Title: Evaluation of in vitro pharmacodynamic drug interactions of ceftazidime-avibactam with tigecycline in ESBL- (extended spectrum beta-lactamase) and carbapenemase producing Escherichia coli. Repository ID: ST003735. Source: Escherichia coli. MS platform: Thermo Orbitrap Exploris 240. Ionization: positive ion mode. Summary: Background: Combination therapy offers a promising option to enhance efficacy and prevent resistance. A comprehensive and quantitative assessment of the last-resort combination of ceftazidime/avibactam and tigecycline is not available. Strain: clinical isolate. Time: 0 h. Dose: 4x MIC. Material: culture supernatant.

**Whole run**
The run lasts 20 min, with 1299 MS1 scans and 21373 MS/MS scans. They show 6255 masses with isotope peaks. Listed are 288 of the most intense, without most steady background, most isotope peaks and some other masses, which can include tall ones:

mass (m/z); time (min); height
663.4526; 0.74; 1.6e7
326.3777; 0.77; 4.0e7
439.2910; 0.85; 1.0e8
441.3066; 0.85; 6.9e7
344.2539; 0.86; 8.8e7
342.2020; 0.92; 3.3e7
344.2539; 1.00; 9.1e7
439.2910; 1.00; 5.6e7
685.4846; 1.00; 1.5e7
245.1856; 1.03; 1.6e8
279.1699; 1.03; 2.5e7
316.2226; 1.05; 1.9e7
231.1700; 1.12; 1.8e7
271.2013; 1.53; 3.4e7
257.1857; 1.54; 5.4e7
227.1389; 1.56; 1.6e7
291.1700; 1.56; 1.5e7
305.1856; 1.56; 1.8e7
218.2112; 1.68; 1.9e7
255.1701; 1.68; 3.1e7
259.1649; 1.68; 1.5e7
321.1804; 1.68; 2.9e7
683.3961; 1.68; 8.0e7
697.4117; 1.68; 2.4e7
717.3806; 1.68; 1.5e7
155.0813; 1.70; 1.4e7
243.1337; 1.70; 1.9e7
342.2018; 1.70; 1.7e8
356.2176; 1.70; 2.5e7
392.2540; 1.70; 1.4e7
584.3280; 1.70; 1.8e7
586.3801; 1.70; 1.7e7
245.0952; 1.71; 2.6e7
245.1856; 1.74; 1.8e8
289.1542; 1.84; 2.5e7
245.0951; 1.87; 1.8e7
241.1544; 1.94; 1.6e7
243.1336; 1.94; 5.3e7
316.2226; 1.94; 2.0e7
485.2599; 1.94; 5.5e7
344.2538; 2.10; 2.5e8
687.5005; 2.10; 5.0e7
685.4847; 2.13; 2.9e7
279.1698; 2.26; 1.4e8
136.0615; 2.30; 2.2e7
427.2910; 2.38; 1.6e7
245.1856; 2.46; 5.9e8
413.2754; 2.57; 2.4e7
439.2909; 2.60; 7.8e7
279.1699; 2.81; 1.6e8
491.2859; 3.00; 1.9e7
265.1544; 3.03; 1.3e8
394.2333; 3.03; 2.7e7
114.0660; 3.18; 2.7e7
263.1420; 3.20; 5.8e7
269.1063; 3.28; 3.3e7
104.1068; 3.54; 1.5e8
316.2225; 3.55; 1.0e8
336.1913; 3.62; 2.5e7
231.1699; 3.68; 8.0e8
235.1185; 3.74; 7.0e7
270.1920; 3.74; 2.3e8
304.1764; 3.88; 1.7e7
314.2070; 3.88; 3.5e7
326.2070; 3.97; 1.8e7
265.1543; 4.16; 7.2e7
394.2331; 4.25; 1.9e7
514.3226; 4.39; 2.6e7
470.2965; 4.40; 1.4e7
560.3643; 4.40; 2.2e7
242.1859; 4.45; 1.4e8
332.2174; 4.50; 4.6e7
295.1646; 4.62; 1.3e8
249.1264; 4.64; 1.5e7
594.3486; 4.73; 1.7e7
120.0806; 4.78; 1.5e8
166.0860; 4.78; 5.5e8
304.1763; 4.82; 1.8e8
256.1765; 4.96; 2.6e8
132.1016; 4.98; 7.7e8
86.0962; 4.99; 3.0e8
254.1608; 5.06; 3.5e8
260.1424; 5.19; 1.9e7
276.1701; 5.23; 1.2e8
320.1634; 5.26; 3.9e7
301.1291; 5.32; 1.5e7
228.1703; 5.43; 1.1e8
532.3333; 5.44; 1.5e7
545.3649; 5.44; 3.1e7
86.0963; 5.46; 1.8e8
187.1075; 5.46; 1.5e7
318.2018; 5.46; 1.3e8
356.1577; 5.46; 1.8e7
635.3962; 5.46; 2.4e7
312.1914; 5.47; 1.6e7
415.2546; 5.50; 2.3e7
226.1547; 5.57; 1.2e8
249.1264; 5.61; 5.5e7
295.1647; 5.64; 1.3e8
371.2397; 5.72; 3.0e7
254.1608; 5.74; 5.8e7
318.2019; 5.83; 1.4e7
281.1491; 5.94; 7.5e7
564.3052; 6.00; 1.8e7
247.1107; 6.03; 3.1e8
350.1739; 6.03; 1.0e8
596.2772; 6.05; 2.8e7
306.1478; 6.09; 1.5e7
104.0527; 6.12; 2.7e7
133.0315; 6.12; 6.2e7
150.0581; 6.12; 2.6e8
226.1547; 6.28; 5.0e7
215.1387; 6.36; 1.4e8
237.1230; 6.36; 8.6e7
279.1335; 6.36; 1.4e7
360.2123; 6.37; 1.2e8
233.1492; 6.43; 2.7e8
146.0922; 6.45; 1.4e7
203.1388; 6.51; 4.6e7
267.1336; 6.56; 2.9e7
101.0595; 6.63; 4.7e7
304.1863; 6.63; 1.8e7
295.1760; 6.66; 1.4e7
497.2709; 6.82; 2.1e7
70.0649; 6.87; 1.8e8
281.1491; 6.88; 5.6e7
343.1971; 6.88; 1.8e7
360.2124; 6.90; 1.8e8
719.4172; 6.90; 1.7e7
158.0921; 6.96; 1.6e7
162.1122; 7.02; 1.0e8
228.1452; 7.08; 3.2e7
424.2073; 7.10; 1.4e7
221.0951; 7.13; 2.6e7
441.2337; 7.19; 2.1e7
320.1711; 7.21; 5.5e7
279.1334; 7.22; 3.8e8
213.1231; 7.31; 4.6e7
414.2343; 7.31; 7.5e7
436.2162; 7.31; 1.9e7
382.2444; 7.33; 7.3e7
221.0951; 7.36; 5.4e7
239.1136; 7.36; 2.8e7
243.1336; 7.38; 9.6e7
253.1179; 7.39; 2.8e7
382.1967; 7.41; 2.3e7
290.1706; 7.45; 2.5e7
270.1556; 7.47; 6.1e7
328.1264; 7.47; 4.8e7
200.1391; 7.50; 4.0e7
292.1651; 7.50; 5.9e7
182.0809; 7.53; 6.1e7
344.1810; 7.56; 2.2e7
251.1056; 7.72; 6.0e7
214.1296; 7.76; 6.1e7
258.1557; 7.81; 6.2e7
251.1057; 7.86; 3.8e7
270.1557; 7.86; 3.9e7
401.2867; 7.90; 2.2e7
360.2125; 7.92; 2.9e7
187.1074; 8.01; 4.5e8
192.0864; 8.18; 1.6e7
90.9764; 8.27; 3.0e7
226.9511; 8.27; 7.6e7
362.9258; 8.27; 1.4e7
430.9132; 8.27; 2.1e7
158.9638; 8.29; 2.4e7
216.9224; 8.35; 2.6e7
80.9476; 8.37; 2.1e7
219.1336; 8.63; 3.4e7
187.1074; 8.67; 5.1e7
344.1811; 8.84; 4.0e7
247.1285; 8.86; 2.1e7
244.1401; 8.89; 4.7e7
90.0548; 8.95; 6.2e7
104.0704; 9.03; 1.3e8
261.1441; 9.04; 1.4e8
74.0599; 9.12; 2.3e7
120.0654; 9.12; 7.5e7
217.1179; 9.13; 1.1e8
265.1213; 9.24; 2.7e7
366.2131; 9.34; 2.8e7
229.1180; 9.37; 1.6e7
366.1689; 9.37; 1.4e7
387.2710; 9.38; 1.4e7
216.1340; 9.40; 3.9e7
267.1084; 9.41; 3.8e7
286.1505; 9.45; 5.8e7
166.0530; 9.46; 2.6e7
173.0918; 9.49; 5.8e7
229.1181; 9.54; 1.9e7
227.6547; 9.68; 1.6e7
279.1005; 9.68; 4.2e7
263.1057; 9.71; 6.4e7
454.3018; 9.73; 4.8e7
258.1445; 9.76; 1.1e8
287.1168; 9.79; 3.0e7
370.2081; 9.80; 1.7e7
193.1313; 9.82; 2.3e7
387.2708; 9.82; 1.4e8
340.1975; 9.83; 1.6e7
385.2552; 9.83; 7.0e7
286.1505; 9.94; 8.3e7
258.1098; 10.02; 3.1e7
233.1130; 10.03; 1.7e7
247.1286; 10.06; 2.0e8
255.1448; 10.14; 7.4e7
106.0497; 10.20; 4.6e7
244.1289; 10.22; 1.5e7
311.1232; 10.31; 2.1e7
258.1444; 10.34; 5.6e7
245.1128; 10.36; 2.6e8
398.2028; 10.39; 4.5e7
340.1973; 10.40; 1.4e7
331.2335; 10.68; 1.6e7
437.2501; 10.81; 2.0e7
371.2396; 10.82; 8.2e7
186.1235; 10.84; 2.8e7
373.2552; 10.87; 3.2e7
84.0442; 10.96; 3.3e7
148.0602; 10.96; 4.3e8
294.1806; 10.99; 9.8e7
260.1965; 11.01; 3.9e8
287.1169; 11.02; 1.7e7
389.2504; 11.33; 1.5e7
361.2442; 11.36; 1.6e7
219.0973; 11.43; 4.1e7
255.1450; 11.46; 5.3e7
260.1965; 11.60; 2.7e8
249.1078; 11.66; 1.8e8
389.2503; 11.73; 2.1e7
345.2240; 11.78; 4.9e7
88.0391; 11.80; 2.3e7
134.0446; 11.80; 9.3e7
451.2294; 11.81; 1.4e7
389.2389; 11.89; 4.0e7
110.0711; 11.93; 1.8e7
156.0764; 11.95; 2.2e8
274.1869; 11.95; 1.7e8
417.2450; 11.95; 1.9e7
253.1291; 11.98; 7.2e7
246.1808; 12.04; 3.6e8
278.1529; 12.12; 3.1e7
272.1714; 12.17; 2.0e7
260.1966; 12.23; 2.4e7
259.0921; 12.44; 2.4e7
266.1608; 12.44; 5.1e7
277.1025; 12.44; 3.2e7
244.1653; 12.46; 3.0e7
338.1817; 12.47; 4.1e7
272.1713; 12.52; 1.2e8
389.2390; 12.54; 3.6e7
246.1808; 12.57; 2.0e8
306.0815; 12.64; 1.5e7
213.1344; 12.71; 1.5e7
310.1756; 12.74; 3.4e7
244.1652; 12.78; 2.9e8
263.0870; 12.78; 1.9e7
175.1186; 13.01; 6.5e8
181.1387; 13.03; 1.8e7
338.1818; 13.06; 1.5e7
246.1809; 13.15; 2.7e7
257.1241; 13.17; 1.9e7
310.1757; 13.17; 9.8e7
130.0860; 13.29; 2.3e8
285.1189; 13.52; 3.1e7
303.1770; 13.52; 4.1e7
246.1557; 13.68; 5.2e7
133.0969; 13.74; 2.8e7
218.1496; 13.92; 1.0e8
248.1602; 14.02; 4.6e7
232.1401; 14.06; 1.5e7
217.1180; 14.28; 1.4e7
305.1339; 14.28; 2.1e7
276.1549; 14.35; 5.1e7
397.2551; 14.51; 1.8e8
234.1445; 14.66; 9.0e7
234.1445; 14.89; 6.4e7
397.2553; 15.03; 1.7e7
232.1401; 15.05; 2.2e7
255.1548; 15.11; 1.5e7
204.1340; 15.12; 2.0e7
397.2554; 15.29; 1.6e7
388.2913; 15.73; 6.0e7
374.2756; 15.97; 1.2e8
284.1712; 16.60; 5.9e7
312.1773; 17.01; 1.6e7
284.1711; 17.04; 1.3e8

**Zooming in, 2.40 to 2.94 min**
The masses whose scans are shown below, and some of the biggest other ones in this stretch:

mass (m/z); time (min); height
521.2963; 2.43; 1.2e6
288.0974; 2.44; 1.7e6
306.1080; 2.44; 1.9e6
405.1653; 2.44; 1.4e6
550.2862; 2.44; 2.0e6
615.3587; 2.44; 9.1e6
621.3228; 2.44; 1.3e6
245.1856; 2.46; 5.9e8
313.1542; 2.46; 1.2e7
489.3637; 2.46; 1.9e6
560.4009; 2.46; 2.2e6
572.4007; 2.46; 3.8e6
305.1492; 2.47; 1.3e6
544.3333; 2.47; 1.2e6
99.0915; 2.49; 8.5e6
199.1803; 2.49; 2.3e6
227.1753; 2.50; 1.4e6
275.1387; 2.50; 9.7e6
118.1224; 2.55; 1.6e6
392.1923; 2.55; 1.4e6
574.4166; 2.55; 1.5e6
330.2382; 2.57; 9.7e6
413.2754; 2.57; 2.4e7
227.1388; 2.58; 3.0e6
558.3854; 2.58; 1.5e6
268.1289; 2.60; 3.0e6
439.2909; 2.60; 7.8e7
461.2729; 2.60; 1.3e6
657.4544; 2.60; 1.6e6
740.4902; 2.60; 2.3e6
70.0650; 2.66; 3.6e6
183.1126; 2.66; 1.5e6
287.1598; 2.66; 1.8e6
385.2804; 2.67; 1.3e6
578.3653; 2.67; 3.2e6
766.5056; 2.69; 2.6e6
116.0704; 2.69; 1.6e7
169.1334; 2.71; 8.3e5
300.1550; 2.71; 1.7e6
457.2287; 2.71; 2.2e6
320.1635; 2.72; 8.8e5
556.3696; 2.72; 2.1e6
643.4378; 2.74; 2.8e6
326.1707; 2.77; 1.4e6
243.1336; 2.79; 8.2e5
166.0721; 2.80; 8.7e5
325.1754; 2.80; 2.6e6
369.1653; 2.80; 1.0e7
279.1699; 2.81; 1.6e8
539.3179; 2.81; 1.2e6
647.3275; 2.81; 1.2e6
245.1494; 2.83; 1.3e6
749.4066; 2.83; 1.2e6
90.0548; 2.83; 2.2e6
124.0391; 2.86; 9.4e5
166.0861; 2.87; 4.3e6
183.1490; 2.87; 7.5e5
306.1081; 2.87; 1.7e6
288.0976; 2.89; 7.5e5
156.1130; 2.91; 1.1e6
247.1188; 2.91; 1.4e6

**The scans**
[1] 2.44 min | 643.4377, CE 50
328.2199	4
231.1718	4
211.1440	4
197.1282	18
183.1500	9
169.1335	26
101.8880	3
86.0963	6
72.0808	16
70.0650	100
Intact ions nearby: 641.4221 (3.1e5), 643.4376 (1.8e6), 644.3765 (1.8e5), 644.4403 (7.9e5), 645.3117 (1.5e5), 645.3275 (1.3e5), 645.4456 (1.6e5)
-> Best ion formula, uncertain: C31H59N6O8+. Confidence 0.57.
Fragment ions: 70.0650 C4H8N+ | 72.0808 C4H10N+ | 86.0963 C5H12N+ | 169.1335 C9H17N2O+ | 197.1282 C10H17N2O2+

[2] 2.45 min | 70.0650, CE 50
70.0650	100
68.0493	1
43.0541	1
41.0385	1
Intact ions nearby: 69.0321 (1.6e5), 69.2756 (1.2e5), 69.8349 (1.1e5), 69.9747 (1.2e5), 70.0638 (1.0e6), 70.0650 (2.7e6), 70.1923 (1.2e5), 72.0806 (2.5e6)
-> Composition C4H8N+; not identified further. Confidence 0.99.
Fragment ions: 41.0385 C3H5+ | 43.0541 C3H7+ | 70.0650 C4H8N+ (precursor)

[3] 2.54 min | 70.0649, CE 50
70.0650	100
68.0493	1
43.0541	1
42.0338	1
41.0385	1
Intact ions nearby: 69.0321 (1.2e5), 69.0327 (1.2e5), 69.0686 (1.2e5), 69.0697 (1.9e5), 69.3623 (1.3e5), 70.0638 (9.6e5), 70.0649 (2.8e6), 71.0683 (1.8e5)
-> Likely formula C4H7N ([M+H]+, ion C4H8N+). Confidence 0.88.
Fragment ions: 41.0385 C3H5+ | 42.0338 C2H4N+ | 43.0541 C3H7+ | 70.0650 C4H8N+ (precursor)
Chance of each structure for C4H7N [M+H]+: 1-Pyrroline, C1=NCCC1, p=0.21 | something else, p=0.79

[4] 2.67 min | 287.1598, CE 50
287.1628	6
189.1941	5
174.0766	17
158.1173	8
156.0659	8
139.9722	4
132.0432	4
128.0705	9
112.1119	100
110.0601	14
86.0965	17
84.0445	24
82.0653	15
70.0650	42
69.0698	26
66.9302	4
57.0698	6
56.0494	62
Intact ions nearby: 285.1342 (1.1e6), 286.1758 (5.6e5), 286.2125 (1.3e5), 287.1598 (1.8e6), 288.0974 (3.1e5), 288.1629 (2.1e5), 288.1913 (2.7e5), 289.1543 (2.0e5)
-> Composition C13H23N2O5+; not identified further. Confidence 0.92.
Fragment ions: 56.0494 C3H6N+ | 57.0698 C4H9+ | 69.0698 C5H9+ | 70.0650 C4H8N+ | 82.0653 C5H8N+ | 84.0445 C4H6NO+ | 86.0965 C5H12N+ | 110.0601 C6H8NO+ | 112.1119 C7H14N+ | 128.0705 C6H10NO2+ | 132.0432 C8H6NO+ | 156.0659 C7H10NO3+ | 158.1173 C8H16NO2+ | 174.0766 C7H12NO4+ | 287.1628 C13H23N2O5+ (precursor)

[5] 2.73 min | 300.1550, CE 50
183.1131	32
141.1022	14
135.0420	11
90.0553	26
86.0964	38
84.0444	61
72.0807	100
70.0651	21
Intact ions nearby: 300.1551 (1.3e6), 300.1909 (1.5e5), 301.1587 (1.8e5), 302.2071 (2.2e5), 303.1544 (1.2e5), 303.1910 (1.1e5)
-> Likely formula C13H21N3O5 ([M+H]+, ion C13H22N3O5+). Confidence 0.75.
Fragment ions: 70.0651 C4H8N+ | 72.0807 C4H10N+ | 84.0444 C4H6NO+ | 86.0964 C5H12N+ | 90.0553 C3H8NO2+ | 135.0420 C6H5N3O+• | 141.1022 C7H13N2O+ | 183.1131 C9H15N2O2+
Chance of each structure for C13H21N3O5 [M+H]+: CC(NC(=O)C(NC(=O)C1CCC(=O)N1)C(C)C)C(=O)O (in silico), p=0.16 | CC(NC(=O)C1CCC(=O)N1)C(=O)NC(C(=O)O)C(C)C (in silico), p=0.03 | something else, p=0.81

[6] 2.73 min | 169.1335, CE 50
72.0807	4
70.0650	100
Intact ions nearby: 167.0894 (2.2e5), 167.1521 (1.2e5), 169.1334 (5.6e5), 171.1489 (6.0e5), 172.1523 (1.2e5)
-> Composition C9H17N2O+; not identified further. May be an in-source fragment. Confidence 1.00.
Fragment ions: 70.0650 C4H8N+ | 72.0807 C4H10N+

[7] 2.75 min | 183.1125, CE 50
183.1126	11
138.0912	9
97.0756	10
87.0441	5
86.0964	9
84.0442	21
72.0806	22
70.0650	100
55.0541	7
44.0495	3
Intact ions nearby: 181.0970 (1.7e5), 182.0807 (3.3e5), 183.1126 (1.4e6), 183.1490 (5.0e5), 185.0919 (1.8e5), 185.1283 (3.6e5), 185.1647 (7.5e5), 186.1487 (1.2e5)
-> Composition C9H15N2O2+; not identified further. Confidence 0.97.
Fragment ions: 55.0541 C4H7+ | 70.0650 C4H8N+ | 72.0806 C4H10N+ | 84.0442 C4H6NO+ | 86.0964 C5H12N+ | 87.0441 C4H7O2+ | 97.0756 C5H9N2+ | 138.0912 C8H12NO+ | 183.1126 C9H15N2O2+ (precursor)

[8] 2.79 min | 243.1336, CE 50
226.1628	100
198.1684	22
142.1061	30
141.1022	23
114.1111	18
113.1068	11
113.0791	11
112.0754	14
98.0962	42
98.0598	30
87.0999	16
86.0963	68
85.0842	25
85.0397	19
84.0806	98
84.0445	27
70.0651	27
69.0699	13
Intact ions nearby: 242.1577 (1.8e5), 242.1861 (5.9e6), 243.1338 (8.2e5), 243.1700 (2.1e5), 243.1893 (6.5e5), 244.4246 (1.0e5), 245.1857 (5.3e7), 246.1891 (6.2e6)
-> Likely formula C11H18N2O4 ([M+H]+, ion C11H19N2O4+). Confidence 0.74. Class: Carboxylic acids and derivatives. The spectrum may be mixed.
Fragment ions: 69.0699 C5H9+ | 70.0651 C4H8N+ | 84.0445 C4H6NO+ | 84.0806 C5H10N+ | 85.0397 C3H5N2O+ | 86.0963 C5H12N+ | 98.0598 C5H8NO+ | 98.0962 C6H12N+ | 112.0754 C6H10NO+ | 113.1068 C6H13N2+ | 141.1022 C7H13N2O+

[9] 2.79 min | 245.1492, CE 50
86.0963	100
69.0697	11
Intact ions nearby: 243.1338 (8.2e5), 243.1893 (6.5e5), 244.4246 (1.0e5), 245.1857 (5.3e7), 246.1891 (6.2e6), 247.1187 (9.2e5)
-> Likely formula C11H20N2O4 ([M+H]+, ion C11H21N2O4+). Confidence 0.89. The spectrum may be mixed.
Fragment ions: 69.0697 C5H9+ | 86.0963 C5H12N+

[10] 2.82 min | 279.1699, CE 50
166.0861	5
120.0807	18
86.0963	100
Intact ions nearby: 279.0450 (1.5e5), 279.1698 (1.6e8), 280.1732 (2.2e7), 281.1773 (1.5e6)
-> [M+H]+ of C15H22N2O3; a weak lead is H-Leu-Phe-OH, CC(C)CC(N)C(=O)NC(Cc1ccccc1)C(=O)O or something close to it. Confidence 0.53. Class: Carboxylic acids and derivatives.
Fragment ions: 86.0963 C5H12N+ | 120.0807 C8H10N+ | 166.0861 C9H12NO2+

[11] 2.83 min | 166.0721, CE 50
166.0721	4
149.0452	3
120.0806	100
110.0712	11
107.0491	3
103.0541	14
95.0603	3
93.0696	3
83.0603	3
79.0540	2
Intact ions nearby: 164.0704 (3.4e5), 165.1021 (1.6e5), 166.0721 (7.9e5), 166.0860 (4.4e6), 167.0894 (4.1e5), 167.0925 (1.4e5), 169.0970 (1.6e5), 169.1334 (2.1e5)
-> Best ion formula, uncertain: C6H8N5O+. Some main peaks are unassigned, so the spectrum may be mixed. The spectrum may be mixed.

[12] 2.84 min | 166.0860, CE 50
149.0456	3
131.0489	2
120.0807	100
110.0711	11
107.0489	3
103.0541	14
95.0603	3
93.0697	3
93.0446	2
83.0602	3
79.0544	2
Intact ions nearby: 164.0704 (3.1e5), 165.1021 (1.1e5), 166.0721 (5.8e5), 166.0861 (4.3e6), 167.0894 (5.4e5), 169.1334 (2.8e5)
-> Composition C9H12NO2+; not identified further. May be an in-source fragment. Confidence 1.00.
Fragment ions: 103.0541 C8H7+ | 120.0807 C8H10N+

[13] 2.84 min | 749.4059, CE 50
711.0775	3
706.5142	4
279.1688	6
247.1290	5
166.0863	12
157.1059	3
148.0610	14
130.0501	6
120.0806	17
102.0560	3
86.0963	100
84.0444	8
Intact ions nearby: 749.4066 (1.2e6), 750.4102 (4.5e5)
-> Likely formula C36H56N6O11 ([M+H]+, ion C36H57N6O11+). Confidence 0.78.
Fragment ions: 84.0444 C4H6NO+ | 86.0963 C5H12N+ | 120.0806 C8H10N+ | 130.0501 C5H8NO3+ | 166.0863 C9H12NO2+

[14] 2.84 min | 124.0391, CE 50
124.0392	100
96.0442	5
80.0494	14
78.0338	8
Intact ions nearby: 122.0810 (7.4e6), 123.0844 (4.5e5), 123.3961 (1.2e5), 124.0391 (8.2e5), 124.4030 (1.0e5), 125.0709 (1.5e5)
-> Likely nicotinic acid, O=C(O)c1cccnc1 (C6H5NO2, [M+H]+). Confidence 0.89.
Fragment ions: 78.0338 C5H4N+ | 80.0494 C5H6N+ | 96.0442 C5H6NO+ | 124.0392 C6H6NO2+ (precursor)
Chance of each structure for C6H5NO2 [M+H]+: nicotinic acid, O=C(O)c1cccnc1, p=0.89 | something else, p=0.11

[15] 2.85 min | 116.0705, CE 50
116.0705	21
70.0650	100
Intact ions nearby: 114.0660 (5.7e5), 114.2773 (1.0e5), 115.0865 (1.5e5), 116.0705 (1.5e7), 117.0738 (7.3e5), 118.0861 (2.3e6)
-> Likely Proline, O=C(O)C1CCCN1 (C5H9NO2, [M+H]+). This scan alone may not settle the call. Confidence 0.84.
Fragment ions: 70.0650 C4H8N+ pyrrolinium (proline/pyrrolidine immonium) | 116.0705 C5H10NO2+ (precursor)
Chance of each structure for C5H9NO2 [M+H]+: Proline, O=C(O)C1CCCN1, p=0.84 | something else, p=0.16

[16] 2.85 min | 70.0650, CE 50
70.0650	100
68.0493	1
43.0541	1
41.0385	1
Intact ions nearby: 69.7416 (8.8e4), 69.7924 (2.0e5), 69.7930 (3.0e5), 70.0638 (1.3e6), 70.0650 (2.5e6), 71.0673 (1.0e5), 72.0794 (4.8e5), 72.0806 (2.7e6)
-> Composition C4H8N+; not identified further. May be an in-source fragment. Confidence 0.99.
Fragment ions: 41.0385 C3H5+ | 43.0541 C3H7+ | 70.0650 C4H8N+ (precursor)

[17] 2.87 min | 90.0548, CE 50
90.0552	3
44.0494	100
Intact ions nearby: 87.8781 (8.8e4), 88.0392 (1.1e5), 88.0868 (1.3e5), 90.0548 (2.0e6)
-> Likely formula C3H7NO2 ([M+H]+, ion C3H8NO2+). Confidence 0.92. Class: Carboxylic acids and derivatives. This scan alone may not settle the call.
Fragment ions: 44.0494 C2H6N+ | 90.0552 C3H8NO2+ (precursor)
Chance of each structure for C3H7NO2 [M+H]+: Alanine, CC(N)C(=O)O, p=0.46 | Sarcosine, CNCC(=O)O, p=0.12 | something else, p=0.42

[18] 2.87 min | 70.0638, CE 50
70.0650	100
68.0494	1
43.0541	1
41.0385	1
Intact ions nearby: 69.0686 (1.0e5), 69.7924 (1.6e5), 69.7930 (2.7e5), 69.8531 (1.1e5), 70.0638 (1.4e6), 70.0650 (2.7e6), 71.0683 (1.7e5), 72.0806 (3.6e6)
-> Best ion formula, uncertain: C4H8N+. Confidence 0.88.
Fragment ions: 41.0385 C3H5+ | 43.0541 C3H7+ | 70.0650 C4H8N+ (precursor)

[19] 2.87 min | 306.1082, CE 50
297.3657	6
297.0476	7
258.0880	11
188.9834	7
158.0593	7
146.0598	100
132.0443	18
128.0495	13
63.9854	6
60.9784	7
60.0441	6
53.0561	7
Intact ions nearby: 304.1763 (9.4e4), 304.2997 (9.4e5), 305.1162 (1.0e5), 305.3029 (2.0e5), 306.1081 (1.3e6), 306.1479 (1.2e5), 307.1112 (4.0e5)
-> Likely formula C14H15N3O5 ([M+H]+, ion C14H16N3O5+). Confidence 0.92.
Fragment ions: 60.0441 C2H6NO+ | 128.0495 C9H6N+ | 132.0443 C8H6NO+ | 146.0598 C9H8NO+ | 158.0593 C10H8NO+ | 258.0880 C13H12N3O3+
Chance of each structure for C14H15N3O5 [M+H]+: NC(=O)CC(NC(=O)CC1C(=O)Nc2ccccc21)C(=O)O (in silico), p=0.08 | O=C(O)CNC(=O)CNC(=O)CC1C(=O)Nc2ccccc21 (in silico), p=0.07 | something else, p=0.85

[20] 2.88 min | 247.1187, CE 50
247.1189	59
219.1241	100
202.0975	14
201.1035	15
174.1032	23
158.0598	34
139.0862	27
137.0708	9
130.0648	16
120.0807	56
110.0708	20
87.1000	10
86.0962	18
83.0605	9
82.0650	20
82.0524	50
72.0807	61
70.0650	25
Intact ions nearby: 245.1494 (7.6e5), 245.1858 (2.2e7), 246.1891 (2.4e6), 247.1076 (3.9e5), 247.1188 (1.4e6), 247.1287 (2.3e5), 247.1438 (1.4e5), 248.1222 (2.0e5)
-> Best ion formula, uncertain: C12H15N4O2+. Confidence 0.54.
Fragment ions: 70.0650 C4H8N+ | 72.0807 C4H10N+ | 82.0650 C5H8N+ | 83.0605 C4H7N2+ | 110.0708 C5H8N3+ | 120.0807 C8H10N+ | 130.0648 C9H8N+ | 137.0708 C7H9N2O+ | 139.0862 C7H11N2O+ | 158.0598 C10H8NO+ | 174.1032 C10H12N3+ | 202.0975 C11H12N3O+ | 219.1241 C11H15N4O+ | 247.1189 C12H15N4O2+ (precursor)

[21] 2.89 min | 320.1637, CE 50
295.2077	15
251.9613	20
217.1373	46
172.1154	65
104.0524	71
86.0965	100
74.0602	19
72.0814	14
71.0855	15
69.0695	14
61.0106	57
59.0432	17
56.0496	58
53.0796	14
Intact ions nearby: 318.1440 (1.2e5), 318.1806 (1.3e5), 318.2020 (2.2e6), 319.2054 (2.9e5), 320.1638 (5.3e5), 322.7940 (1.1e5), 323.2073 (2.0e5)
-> Likely formula C13H25N3O4S ([M+H]+, ion C13H26N3O4S+). Confidence 0.98.
Fragment ions: 56.0496 C3H6N+ | 61.0106 C2H5S+ | 69.0695 C5H9+ | 71.0855 C5H11+ | 72.0814 C4H10N+ | 74.0602 C3H8NO+ | 86.0965 C5H12N+ | 104.0524 C4H10NS+ | 172.1154 C9H18NS+ | 217.1373 C10H21N2OS+
Chance of each structure for C13H25N3O4S [M+H]+: Met-Ile-Gly, CCC(C)C(NC(=O)C(N)CCSC)C(=O)NCC(=O)O, p=0.35 | Met-Leu-Gly, CSCCC(N)C(=O)NC(CC(C)C)C(=O)NCC(=O)O, p=0.08 | something else, p=0.57

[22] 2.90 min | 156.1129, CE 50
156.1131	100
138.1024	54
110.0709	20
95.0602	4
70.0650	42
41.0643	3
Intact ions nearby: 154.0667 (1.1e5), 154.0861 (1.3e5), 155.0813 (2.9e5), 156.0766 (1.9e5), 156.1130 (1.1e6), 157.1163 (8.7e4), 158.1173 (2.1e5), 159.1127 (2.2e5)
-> Likely formula C7H13N3O ([M+H]+, ion C7H14N3O+). Confidence 0.97.
Fragment ions: 70.0650 C4H8N+ | 95.0602 C5H7N2+ | 110.0709 C5H8N3+ | 138.1024 C7H12N3+ | 156.1131 C7H14N3O+ (precursor)

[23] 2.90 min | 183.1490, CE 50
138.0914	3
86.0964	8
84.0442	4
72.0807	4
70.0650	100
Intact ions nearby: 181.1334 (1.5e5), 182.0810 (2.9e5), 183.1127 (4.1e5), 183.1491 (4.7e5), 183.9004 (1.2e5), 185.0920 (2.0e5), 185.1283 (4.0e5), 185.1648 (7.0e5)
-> Composition C10H19N2O+; not identified further. May be an in-source fragment. Confidence 1.00.
Fragment ions: 70.0650 C4H8N+ | 84.0442 C4H6NO+ | 86.0964 C5H12N+

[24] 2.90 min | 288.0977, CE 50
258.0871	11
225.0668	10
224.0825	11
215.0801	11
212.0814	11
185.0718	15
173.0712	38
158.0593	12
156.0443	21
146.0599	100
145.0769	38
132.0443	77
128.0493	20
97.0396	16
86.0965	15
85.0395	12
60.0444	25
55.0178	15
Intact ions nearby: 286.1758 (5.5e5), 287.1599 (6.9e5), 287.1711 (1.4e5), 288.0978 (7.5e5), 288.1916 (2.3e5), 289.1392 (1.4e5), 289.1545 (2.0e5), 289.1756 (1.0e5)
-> Likely formula C14H13N3O4 ([M+H]+, ion C14H14N3O4+). Confidence 0.78.
Fragment ions: 55.0178 C3H3O+ | 60.0444 C2H6NO+ | 85.0395 C3H5N2O+ | 97.0396 C4H5N2O+ | 128.0493 C9H6N+ | 132.0443 C8H6NO+ | 146.0599 C9H8NO+ | 156.0443 C10H6NO+ | 158.0593 C10H8NO+ | 173.0712 C10H9N2O+ | 212.0814 C12H10N3O+ | 224.0825 C13H10N3O+ | 258.0871 C13H12N3O3+

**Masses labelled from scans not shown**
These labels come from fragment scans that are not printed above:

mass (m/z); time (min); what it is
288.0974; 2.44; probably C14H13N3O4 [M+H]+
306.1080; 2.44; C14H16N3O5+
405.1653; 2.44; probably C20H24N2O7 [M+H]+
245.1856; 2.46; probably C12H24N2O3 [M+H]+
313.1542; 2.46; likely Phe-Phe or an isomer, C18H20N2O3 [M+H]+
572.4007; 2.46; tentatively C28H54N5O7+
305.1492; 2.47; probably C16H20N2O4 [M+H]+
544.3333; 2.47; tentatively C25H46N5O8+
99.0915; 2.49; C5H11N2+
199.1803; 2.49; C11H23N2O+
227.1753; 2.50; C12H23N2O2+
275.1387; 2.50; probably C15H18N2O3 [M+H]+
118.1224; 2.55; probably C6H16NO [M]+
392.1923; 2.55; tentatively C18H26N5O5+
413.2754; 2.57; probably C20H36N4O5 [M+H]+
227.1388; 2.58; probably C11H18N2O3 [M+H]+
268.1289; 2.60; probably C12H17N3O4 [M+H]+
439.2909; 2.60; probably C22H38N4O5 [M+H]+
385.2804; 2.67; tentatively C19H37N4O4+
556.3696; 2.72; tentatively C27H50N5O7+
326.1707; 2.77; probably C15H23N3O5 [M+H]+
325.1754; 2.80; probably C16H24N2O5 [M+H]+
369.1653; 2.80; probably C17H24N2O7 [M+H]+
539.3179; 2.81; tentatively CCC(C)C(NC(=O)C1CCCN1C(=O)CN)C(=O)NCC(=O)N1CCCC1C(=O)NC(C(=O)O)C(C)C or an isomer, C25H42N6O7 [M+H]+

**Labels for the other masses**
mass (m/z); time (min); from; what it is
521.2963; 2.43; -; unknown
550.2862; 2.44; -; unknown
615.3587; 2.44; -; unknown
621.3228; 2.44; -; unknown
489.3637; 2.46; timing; probably [2M+H]+ of the molecule that gives 245.1856 (C12H24N2O3)
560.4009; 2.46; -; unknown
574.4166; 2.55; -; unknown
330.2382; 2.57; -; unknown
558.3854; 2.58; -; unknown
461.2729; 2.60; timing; probably [M+Na]+ of the molecule that gives 439.2909 (C22H38N4O5)
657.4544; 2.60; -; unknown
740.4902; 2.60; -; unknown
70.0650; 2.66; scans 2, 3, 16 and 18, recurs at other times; probably C4H7N [M+H]+ (perhaps background, or a peak's tail)
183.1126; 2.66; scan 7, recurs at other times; C9H15N2O2+ (perhaps background, or a peak's tail)
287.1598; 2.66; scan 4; C13H23N2O5+
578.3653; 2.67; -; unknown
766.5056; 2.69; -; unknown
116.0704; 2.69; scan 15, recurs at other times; likely Proline, C5H9NO2 [M+H]+ (perhaps background, or a peak's tail)
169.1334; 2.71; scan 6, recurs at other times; C9H17N2O+ (perhaps background, or a peak's tail)
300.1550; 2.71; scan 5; probably C13H21N3O5 [M+H]+
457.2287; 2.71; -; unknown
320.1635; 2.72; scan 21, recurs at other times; probably C13H25N3O4S [M+H]+ (perhaps background, or a peak's tail)
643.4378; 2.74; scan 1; tentatively C31H59N6O8+
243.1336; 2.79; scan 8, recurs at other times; probably C11H18N2O4 [M+H]+ (the spectrum may be mixed) (perhaps background, or a peak's tail)
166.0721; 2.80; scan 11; tentatively C6H8N5O+ (the spectrum may be mixed)
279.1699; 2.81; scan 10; tentatively H-Leu-Phe-OH or an isomer, C15H22N2O3 [M+H]+
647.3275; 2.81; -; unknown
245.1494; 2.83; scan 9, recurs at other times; probably C11H20N2O4 [M+H]+ (the spectrum may be mixed) (perhaps background, or a peak's tail)
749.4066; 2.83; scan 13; probably C36H56N6O11 [M+H]+
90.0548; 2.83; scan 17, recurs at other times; probably C3H7NO2 [M+H]+ (perhaps background, or a peak's tail)
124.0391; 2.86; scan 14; likely nicotinic acid, C6H5NO2 [M+H]+
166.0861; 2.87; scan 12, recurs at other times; C9H12NO2+ (perhaps background, or a peak's tail)
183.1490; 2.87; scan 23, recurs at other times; C10H19N2O+ (perhaps background, or a peak's tail)
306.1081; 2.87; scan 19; probably C14H15N3O5 [M+H]+
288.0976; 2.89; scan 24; probably C14H13N3O4 [M+H]+
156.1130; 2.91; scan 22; probably C7H13N3O [M+H]+
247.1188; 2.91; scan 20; tentatively C12H15N4O2+

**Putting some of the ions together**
- At 2.46 min, 2 masses probably come from one molecule, C12H24N2O3: 245.1856 [M+H]+ and 489.3637 [2M+H]+.
- At 2.60 min, 2 masses probably come from one molecule, C22H38N4O5: 439.2909 [M+H]+ and 461.2729 [M+Na]+.